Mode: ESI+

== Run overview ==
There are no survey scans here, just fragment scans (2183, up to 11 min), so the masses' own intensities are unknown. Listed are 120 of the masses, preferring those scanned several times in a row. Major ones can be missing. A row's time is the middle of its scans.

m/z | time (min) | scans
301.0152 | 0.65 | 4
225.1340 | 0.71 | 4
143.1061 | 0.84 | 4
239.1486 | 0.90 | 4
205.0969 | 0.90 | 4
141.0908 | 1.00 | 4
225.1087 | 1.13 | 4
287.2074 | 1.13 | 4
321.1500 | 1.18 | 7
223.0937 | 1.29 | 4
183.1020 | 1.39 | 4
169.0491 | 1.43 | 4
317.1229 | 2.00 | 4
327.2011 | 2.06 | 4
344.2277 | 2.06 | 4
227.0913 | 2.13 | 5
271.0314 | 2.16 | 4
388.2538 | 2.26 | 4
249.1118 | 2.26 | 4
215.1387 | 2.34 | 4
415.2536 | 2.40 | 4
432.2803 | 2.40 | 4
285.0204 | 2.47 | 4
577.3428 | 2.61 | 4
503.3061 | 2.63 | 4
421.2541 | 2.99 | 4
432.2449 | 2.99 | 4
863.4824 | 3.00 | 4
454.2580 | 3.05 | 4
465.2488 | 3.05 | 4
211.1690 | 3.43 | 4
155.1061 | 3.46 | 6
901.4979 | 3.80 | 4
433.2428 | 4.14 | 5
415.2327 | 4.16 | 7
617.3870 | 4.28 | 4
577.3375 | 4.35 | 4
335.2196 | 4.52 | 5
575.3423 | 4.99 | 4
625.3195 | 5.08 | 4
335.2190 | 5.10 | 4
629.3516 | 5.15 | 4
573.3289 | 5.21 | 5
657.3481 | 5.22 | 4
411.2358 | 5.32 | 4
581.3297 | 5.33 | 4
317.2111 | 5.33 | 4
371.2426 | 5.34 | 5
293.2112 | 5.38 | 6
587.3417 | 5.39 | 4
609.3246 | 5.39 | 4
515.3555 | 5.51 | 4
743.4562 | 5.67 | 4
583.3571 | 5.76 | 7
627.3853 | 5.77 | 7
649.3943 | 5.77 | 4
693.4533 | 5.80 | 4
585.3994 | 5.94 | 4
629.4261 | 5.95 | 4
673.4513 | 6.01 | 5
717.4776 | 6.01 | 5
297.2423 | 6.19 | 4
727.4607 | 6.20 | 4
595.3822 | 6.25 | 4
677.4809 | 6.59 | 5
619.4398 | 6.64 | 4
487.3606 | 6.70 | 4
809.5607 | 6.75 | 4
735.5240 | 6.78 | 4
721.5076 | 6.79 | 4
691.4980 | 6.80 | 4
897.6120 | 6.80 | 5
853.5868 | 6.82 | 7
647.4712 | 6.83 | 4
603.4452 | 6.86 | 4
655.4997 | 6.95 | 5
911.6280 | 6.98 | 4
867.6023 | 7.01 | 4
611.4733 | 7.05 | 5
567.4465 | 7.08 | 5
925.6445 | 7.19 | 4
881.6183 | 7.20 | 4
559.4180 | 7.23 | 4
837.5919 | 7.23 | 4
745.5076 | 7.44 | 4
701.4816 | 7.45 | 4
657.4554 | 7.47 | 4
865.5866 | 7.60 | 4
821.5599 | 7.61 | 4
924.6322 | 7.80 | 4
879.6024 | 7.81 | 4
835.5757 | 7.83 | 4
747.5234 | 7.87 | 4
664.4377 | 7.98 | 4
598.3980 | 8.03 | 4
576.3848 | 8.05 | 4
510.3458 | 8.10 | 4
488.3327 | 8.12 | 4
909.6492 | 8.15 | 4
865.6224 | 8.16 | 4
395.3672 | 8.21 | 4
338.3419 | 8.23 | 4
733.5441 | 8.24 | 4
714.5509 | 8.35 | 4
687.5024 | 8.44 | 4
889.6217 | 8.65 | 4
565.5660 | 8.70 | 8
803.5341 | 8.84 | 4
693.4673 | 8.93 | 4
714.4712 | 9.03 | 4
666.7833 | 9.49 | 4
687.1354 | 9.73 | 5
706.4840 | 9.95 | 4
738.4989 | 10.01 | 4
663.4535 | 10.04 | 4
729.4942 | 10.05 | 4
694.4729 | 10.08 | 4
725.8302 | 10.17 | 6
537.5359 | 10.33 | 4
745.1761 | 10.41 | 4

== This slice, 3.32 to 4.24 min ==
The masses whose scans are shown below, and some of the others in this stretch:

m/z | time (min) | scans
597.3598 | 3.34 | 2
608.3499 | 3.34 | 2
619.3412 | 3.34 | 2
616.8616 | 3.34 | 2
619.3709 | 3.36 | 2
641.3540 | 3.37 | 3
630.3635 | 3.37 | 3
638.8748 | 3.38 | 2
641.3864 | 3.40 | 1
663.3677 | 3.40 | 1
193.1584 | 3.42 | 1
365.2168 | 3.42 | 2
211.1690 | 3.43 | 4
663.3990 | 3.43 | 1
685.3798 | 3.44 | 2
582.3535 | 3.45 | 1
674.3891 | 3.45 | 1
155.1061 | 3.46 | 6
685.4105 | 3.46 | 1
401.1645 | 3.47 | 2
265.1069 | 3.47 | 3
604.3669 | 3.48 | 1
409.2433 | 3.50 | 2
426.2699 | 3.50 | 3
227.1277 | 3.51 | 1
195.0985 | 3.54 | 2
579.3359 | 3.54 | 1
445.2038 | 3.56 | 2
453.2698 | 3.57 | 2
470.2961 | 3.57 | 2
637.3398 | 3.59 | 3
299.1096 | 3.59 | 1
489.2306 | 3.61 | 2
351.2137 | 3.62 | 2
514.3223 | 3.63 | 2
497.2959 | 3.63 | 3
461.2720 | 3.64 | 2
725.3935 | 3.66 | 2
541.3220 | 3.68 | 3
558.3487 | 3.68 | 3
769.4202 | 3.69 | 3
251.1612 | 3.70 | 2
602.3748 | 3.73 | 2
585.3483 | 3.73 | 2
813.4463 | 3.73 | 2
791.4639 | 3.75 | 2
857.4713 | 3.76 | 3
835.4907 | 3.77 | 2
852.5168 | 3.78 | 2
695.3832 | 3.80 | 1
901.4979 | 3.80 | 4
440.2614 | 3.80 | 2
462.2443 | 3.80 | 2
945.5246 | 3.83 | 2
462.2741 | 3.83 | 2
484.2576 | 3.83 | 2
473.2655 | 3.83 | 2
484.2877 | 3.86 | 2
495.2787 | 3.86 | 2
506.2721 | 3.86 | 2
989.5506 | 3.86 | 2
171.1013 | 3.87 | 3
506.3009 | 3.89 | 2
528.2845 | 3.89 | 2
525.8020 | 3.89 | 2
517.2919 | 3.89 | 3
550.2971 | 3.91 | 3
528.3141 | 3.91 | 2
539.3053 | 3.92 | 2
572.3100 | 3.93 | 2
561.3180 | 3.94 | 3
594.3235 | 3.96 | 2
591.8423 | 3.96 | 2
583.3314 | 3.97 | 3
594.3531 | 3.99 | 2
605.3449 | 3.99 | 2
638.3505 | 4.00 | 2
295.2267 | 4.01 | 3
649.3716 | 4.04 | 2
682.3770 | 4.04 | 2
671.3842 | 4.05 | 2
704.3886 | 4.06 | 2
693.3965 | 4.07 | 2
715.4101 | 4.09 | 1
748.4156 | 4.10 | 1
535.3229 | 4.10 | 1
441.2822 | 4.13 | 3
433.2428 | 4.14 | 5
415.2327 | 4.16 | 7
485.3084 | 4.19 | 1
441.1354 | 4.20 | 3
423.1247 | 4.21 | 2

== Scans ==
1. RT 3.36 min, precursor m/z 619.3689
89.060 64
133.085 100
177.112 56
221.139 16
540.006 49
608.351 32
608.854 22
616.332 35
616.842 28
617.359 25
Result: By mass alone: 89.060 C4H9O2+. No confident formula. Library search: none.

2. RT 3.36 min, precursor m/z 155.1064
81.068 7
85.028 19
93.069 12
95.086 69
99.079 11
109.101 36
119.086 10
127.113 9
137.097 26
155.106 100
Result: C9H15O2+; most likely C9H14O2 as [M+H]+. No structure assigned. Likely class: Lactones. A better scan would help confirm this.
Structure candidates for C9H14O2 [M+H]+, most likely first: 5-pent-1-enyloxolan-2-one, CCCC=CC1CCC(=O)O1: 0.14; 5-(3-methylbut-1-enyl)oxolan-2-one, CC(C)C=CC1CCC(=O)O1: 0.03; something else: 0.83
Assigned peaks: 85.028: C4H5O2+ loss of C5H10; 93.069: C7H9+ loss of C2H6O2; 95.086: C7H11+ loss of C2H4O2; 109.101: C8H13+ loss of CH2O2; 119.086: C9H11+ loss of 2 H2O; 155.106: C9H15O2+ precursor

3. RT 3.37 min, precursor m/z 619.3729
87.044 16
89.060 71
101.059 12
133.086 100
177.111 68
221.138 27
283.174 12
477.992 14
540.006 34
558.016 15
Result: By mass alone: 133.086 C6H13O3+, 101.059 C5H9O2+, 89.060 C4H9O2+, 87.044 C4H7O2+. No confident formula. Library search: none.

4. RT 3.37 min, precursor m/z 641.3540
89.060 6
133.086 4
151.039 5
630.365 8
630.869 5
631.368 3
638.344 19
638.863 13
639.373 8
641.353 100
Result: By mass alone: 133.086 C6H13O3+, 89.060 C4H9O2+. No confident formula. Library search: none.

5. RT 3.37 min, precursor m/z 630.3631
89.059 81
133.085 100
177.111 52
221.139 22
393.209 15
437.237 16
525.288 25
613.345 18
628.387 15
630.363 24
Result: By mass alone: 133.085 C6H13O3+, 89.059 C4H9O2+. No confident formula. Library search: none.

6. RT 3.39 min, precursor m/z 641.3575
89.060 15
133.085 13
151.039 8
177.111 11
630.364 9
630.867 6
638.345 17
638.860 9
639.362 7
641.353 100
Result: By mass alone: 89.060 C4H9O2+. No confident formula. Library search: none.

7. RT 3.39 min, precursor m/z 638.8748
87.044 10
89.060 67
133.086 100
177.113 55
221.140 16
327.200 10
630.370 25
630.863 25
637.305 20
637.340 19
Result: By mass alone: 133.086 C6H13O3+, 89.060 C4H9O2+, 87.044 C4H7O2+. No confident formula. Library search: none.

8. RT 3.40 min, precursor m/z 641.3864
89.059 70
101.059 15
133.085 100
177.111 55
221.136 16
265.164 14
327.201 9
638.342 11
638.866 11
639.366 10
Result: Best ion formula, uncertain: C34H57O11+. A better scan would help confirm this.
Assigned peaks: 89.059: C4H9O2+; 101.059: C5H9O2+; 133.085: C6H13O3+; 177.111: C8H17O4+; 265.164: C12H25O6+; 327.201: C14H31O8+

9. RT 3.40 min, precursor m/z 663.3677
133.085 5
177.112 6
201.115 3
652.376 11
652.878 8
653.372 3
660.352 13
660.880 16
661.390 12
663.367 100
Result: Best ion formula, uncertain: C34H56NaO11+. This ion alone may not settle the call.

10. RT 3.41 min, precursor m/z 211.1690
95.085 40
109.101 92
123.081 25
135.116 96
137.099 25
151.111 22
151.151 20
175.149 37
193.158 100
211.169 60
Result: C13H23O2+; most likely C13H22O2 as [M+H]+. No structure assigned.
Assigned peaks: 95.085: C7H11+ loss of C6H12O2; 109.101: C8H13+ loss of C5H10O2; 123.081: C8H11O+ loss of C5H12O; 135.116: C10H15+ loss of C3H8O2; 151.111: C10H15O+ loss of C3H8O; 193.158: C13H21O+ loss of H2O; 211.169: C13H23O2+ precursor

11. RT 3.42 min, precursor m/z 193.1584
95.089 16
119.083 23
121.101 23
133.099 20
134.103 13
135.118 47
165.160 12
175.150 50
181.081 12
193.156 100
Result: Elutes with scan 10, and the two masses fit one molecule, C13H22O2, as [M+H]+ there and [M+H-H2O]+ here. From this scan alone: By mass alone: 121.101 C9H13+. No confident formula. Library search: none.

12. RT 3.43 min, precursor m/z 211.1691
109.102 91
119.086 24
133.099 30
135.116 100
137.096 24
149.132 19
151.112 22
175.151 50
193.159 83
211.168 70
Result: C13H23O2+; most likely C13H22O2 as [M+H]+. No structure assigned.
Assigned peaks: 109.102: C8H13+ loss of C5H10O2; 135.116: C10H15+ loss of C3H8O2; 137.096: C9H13O+ loss of C4H10O; 149.132: C11H17+ loss of C2H6O2; 151.112: C10H15O+ loss of C3H8O; 193.159: C13H21O+ loss of H2O; 211.168: C13H23O2+ precursor

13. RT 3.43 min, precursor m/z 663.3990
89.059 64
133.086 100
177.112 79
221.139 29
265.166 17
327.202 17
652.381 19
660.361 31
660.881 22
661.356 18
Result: [M+H]+ of C30H62O13S; a weak lead is CCCCCCCCCCCCOCCOCCOCCOCCOCCOCCOCCOCCOCCOS(=O)(=O)O or something close to it. A better scan would help confirm this.
Assigned peaks: 89.059: C4H9O2+; 133.086: C6H13O3+; 177.112: C8H17O4+; 327.202: C14H31O8+

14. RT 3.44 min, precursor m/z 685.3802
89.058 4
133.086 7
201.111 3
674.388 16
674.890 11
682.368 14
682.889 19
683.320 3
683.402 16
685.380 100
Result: Elutes with scan 13, and the two masses fit one molecule, C30H62O13S, as [M+H]+ there and [M+Na]+ here. So this ion is probably C30H62NaO13S+.

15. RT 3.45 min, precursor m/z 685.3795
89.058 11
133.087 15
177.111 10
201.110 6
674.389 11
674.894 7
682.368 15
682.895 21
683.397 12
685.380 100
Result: Elutes with scan 13, and the two masses fit one molecule, C30H62O13S, as [M+H]+ there and [M+Na]+ here. That would make the ion C30H62NaO13S+.

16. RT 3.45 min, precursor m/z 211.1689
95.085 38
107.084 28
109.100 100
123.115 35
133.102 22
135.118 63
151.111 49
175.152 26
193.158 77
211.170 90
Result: The ion is C13H23O2+. A better scan would help confirm this.

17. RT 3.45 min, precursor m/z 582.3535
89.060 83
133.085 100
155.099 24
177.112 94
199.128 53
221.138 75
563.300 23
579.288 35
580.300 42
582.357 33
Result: By mass alone: 133.085 C6H13O3+. No confident formula. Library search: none.

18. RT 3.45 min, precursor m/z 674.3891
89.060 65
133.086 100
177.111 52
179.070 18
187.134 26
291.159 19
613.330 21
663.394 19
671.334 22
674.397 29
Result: By mass alone: 133.086 C6H13O3+, 89.060 C4H9O2+. No confident formula. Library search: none.

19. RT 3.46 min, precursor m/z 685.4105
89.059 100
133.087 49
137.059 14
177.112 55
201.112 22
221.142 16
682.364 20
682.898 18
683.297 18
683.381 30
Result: By mass alone: 89.059 C4H9O2+. No confident formula. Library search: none.

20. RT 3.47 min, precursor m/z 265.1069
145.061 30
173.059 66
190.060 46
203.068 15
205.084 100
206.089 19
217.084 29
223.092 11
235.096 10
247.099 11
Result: Best ion formula, uncertain: C14H17O5+. A better scan would help confirm this. Some main peaks are unassigned, so the spectrum may be mixed.

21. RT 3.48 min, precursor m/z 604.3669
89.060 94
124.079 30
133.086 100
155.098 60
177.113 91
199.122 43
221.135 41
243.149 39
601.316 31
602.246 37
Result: The ion is C30H54NO11+. A better scan would help confirm this.

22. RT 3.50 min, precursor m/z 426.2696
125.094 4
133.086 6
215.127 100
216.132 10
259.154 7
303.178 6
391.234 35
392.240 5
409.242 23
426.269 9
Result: C19H40NO9+; most likely C19H36O9 as [M+NH4]+. No structure assigned. A better scan would help confirm this.
Structure candidates for C19H36O9 [M+NH4]+, most likely first: O=C(O)CCCCCCCC(=O)OCCOCCOCCOCCOCCO (in silico): 0.16; something else: 0.84
Assigned peaks: 133.086: C6H13O3+; 215.127: C11H19O4+; 409.242: C19H37O9+ loss of NH3; 426.269: C19H40NO9+ precursor

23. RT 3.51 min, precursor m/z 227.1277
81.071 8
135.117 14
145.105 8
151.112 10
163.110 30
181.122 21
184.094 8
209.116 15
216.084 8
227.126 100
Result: The ion is C12H19O4+.

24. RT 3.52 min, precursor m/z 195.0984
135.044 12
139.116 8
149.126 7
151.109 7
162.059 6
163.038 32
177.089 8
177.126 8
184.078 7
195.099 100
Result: Best ion formula, uncertain: C9H16NaO3+. A better scan would help confirm this.

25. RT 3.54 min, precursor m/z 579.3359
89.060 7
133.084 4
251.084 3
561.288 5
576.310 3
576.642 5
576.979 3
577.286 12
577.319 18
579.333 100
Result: By mass alone: 89.060 C4H9O2+. No confident formula. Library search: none.

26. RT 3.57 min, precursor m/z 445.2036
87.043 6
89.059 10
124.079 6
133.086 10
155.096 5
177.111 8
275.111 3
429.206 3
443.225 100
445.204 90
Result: By mass alone: 133.086 C6H13O3+, 89.059 C4H9O2+, 87.043 C4H7O2+. No confident formula. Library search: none.

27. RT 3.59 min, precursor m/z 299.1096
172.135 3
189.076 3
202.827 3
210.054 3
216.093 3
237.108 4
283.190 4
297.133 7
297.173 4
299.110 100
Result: Best ion formula, uncertain: C12H20NaO7+. A better scan would help confirm this.

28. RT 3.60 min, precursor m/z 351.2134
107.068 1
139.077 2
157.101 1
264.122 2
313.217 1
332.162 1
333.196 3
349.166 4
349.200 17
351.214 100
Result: Best ion formula, uncertain: C18H32NaO5+. A better scan would help confirm this.

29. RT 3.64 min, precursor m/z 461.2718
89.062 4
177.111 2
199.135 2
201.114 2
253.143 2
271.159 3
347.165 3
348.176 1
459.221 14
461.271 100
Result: No confident formula. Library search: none.

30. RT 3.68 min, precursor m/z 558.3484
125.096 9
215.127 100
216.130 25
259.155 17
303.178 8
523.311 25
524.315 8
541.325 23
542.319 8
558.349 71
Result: Best ion formula, uncertain: C25H52NO12+. This ion alone may not settle the call.
Assigned peaks: 125.096: C8H13O+; 215.127: C11H19O4+; 523.311: C25H47O11+ loss of H2O + NH3; 558.349: C25H52NO12+ precursor

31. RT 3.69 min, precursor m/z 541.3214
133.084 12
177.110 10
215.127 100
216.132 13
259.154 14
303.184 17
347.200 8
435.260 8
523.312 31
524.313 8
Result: Best ion formula, uncertain: C25H49O12+. A better scan would help confirm this.
Structure candidates for C25H48O12 [M+H]+, most likely first: O=C(O)CCCCCCCC(=O)OCCOCCOCCOCCOCCOCCOCCOCCO (in silico): 0.11; something else: 0.89
Assigned peaks: 215.127: C11H19O4+; 259.154: C13H23O5+; 523.312: C25H47O11+ loss of H2O

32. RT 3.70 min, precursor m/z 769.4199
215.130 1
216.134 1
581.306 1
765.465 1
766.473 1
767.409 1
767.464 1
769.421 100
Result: Best ion formula, uncertain: C34H66NaO17+. This ion alone may not settle the call.

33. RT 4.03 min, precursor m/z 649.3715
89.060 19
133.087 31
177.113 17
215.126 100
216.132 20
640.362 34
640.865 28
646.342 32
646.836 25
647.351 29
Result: By mass alone: 89.060 C4H9O2+. No confident formula. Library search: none.

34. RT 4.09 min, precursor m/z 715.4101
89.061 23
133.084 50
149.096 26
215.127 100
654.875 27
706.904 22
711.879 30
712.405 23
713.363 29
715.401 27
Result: By mass alone: 149.096 C10H13O+. No confident formula. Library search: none.

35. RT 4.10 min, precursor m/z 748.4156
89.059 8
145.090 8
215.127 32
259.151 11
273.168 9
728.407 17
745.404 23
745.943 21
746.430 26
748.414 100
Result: Losses from the precursor: HF to 728.407. By mass alone: 89.059 C4H9O2+. No confident formula. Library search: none.

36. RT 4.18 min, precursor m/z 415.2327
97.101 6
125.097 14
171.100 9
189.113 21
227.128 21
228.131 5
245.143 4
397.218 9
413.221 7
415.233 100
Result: The ion is C21H35O8+. This ion alone may not settle the call.

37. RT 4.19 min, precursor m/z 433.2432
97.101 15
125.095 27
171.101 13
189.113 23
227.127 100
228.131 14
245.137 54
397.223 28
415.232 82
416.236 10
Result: Best ion formula, uncertain: C21H37O9+.
Assigned peaks: 97.101: C7H13+; 125.095: C8H13O+; 171.101: C9H15O3+; 227.127: C12H19O4+; 245.137: C12H21O5+ loss of C9H16O4; 415.232: C21H35O8+ loss of H2O

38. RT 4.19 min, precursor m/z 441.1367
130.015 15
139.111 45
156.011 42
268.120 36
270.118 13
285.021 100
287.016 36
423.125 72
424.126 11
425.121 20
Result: Best ion formula, uncertain: C19H26ClN4O4S+.
Assigned peaks: 139.111: C9H15O+; 156.011: C6H6NO2S+; 268.120: C13H19ClN3O+ loss of C6H7NO3S; 285.021: C10H10ClN4O2S+ loss of C9H16O2; 423.125: C19H24ClN4O3S+ loss of H2O

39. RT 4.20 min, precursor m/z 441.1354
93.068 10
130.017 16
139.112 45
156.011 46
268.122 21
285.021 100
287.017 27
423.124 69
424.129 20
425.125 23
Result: Best ion formula, uncertain: C19H26ClN4O4S+.
Assigned peaks: 130.017: C4H5ClN3+; 139.112: C9H15O+; 156.011: C6H6NO2S+; 268.122: C15H21ClO2+•; 285.021: C12H12ClNO3S+•; 423.124: C19H24ClN4O3S+ loss of H2O

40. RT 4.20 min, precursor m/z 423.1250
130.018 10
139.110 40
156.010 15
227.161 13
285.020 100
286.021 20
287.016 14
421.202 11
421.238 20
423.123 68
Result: No confident formula. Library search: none.

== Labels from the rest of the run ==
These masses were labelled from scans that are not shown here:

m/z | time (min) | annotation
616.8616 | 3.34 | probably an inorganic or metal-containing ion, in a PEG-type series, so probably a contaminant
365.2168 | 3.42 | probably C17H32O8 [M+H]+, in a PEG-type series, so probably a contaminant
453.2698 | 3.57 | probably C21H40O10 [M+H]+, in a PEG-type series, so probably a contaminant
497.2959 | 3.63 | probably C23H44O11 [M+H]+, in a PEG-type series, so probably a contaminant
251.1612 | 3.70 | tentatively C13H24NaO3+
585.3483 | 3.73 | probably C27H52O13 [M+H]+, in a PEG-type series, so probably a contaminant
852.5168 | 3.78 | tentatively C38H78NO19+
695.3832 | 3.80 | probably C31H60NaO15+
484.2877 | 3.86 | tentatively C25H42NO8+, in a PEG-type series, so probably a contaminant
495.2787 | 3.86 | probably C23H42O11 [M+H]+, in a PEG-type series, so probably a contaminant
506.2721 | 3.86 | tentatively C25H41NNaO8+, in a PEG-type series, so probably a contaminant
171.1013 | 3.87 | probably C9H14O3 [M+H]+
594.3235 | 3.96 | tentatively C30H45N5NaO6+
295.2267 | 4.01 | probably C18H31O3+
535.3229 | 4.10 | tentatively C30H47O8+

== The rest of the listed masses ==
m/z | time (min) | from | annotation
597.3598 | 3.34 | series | likely a PEG-type polymer or detergent, one of a series with steps of C2H4O
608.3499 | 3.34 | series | likely a PEG-type polymer or detergent, one of a series with steps of C2H4O
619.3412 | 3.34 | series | likely a PEG-type polymer or detergent, one of a series with steps of C2H4O
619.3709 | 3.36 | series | likely a PEG-type polymer or detergent, one of a series with steps of C2H4O
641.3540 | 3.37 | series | likely a PEG-type polymer or detergent, one of a series with steps of C2H4O
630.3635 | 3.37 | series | likely a PEG-type polymer or detergent, one of a series with steps of C2H4O
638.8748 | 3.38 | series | likely a PEG-type polymer or detergent, one of a series with steps of C2H4O
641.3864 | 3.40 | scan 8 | tentatively C34H57O11+, in a PEG-type series, so probably a contaminant
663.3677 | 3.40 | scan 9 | tentatively C34H56NaO11+, in a PEG-type series, so probably a contaminant
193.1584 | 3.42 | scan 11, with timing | probably [M+H-H2O]+ of the molecule that gives 211.1690 (C13H22O2)
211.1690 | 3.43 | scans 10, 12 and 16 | probably C13H22O2 [M+H]+
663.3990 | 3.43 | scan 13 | tentatively CCCCCCCCCCCCOCCOCCOCCOCCOCCOCCOCCOCCOCCOS(=O)(=O)O or an isomer, C30H62O13S [M+H]+, usually a lab contaminant
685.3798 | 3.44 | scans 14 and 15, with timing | probably [M+Na]+ of the molecule that gives 663.3990 (C30H62O13S), usually a lab contaminant
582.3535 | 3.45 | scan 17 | unassigned
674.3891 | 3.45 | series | likely a PEG-type polymer or detergent, one of a series with steps of C2H4O
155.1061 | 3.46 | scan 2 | probably C9H14O2 [M+H]+
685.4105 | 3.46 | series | likely a PEG-type polymer or detergent, one of a series with steps of C2H4O
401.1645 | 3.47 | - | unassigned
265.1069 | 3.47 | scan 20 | tentatively C14H17O5+ (the spectrum may be mixed)
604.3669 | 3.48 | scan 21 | probably C30H54NO11+
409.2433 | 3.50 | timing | probably [M+H]+ of the molecule that gives 426.2699 (C19H36O9), in a PEG-type series, so probably a contaminant
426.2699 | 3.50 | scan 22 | probably C19H36O9 [M+NH4]+, in a PEG-type series, so probably a contaminant
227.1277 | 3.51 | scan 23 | probably C12H19O4+
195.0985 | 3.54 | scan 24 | tentatively C9H16NaO3+
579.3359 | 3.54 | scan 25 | unassigned
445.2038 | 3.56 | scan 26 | unassigned
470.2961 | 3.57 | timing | probably [M+NH4]+ of the molecule that gives 453.2698 (C21H40O10), in a PEG-type series, so probably a contaminant
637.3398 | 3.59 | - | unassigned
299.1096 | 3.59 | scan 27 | tentatively C12H20NaO7+
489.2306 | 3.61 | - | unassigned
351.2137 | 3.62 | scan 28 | tentatively C18H32NaO5+
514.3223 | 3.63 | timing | probably [M+NH4]+ of the molecule that gives 497.2959 (C23H44O11), in a PEG-type series, so probably a contaminant
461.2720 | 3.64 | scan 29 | unassigned
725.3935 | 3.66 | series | likely a PEG-type polymer or detergent, one of a series with steps of C2H4O
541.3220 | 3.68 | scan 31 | tentatively C25H49O12+, in a PEG-type series, so probably a contaminant
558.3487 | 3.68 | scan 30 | tentatively C25H52NO12+, in a PEG-type series, so probably a contaminant
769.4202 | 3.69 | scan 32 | tentatively C34H66NaO17+, in a PEG-type series, so probably a contaminant
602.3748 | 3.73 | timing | probably [M+NH4]+ of the molecule that gives 585.3483 (C27H52O13), in a PEG-type series, so probably a contaminant
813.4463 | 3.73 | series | likely a PEG-type polymer or detergent, one of a series with steps of C2H4O
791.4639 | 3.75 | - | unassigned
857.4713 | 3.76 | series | likely a PEG-type polymer or detergent, one of a series with steps of C2H4O
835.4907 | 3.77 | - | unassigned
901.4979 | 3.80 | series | likely a PEG-type polymer or detergent, one of a series with steps of C2H4O
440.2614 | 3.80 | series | likely a PEG-type polymer or detergent, one of a series with steps of C2H4O
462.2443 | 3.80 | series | likely a PEG-type polymer or detergent, one of a series with steps of C2H4O
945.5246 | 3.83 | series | likely a PEG-type polymer or detergent, one of a series with steps of C2H4O
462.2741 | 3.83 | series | likely a PEG-type polymer or detergent, one of a series with steps of C2H4O
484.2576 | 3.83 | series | likely a PEG-type polymer or detergent, one of a series with steps of C2H4O
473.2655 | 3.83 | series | likely a PEG-type polymer or detergent, one of a series with steps of C2H4O
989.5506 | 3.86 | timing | probably [2M+H]+ of the molecule that gives 495.2787 (C23H42O11), in a PEG-type series, so probably a contaminant
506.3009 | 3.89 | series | likely a PEG-type polymer or detergent, one of a series with steps of C2H4O
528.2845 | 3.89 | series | likely a PEG-type polymer or detergent, one of a series with steps of C2H4O
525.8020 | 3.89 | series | likely a PEG-type polymer or detergent, one of a series with steps of C2H4O
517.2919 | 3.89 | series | likely a PEG-type polymer or detergent, one of a series with steps of C2H4O
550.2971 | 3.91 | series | likely a PEG-type polymer or detergent, one of a series with steps of C2H4O
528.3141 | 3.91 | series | likely a PEG-type polymer or detergent, one of a series with steps of C2H4O
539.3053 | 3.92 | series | likely a PEG-type polymer or detergent, one of a series with steps of C2H4O
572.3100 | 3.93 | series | likely a PEG-type polymer or detergent, one of a series with steps of C2H4O
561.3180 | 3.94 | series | likely a PEG-type polymer or detergent, one of a series with steps of C2H4O
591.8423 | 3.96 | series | likely a PEG-type polymer or detergent, one of a series with steps of C2H4O
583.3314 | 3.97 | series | likely a PEG-type polymer or detergent, one of a series with steps of C2H4O
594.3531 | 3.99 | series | likely a PEG-type polymer or detergent, one of a series with steps of C2H4O
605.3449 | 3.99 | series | likely a PEG-type polymer or detergent, one of a series with steps of C2H4O
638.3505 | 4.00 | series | likely a PEG-type polymer or detergent, one of a series with steps of C2H4O
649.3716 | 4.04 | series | likely a PEG-type polymer or detergent, one of a series with steps of C2H4O
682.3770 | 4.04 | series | likely a PEG-type polymer or detergent, one of a series with steps of C2H4O
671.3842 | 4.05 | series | likely a PEG-type polymer or detergent, one of a series with steps of C2H4O
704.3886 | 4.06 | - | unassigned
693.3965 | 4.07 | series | likely a PEG-type polymer or detergent, one of a series with steps of C2H4O
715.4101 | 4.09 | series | likely a PEG-type polymer or detergent, one of a series with steps of C2H4O
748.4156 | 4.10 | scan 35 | unassigned
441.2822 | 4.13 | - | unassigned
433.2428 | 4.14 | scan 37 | tentatively C21H37O9+
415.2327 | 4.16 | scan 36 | probably C21H35O8+
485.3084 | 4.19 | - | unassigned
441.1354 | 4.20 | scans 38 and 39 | tentatively C19H26ClN4O4S+
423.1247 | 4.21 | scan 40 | unassigned

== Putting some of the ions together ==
- At 3.43 min, 2 masses probably come from one molecule, C13H22O2: 211.1690 [M+H]+ and 193.1584 [M+H-H2O]+.
- At 3.43 min, 2 masses probably come from one molecule, tentatively CCCCCCCCCCCCOCCOCCOCCOCCOCCOCCOCCOCCOCCOS(=O)(=O)O or an isomer (C30H62O13S), usually a lab contaminant: 663.3990 [M+H]+ and 685.3798 [M+Na]+.
- At 3.50 min, 2 masses probably come from one molecule, C19H36O9, in a PEG-type series, so probably a contaminant: 426.2699 [M+NH4]+ and 409.2433 [M+H]+.
- At 3.57 min, 2 masses probably come from one molecule, C21H40O10, in a PEG-type series, so probably a contaminant: 453.2698 [M+H]+ and 470.2961 [M+NH4]+.
- At 3.63 min, 2 masses probably come from one molecule, C23H44O11, in a PEG-type series, so probably a contaminant: 497.2959 [M+H]+ and 514.3223 [M+NH4]+.
- At 3.73 min, 2 masses probably come from one molecule, C27H52O13, in a PEG-type series, so probably a contaminant: 585.3483 [M+H]+ and 602.3748 [M+NH4]+.
- At 3.86 min, 2 masses probably come from one molecule, C23H42O11, in a PEG-type series, so probably a contaminant: 495.2787 [M+H]+ and 989.5506 [2M+H]+.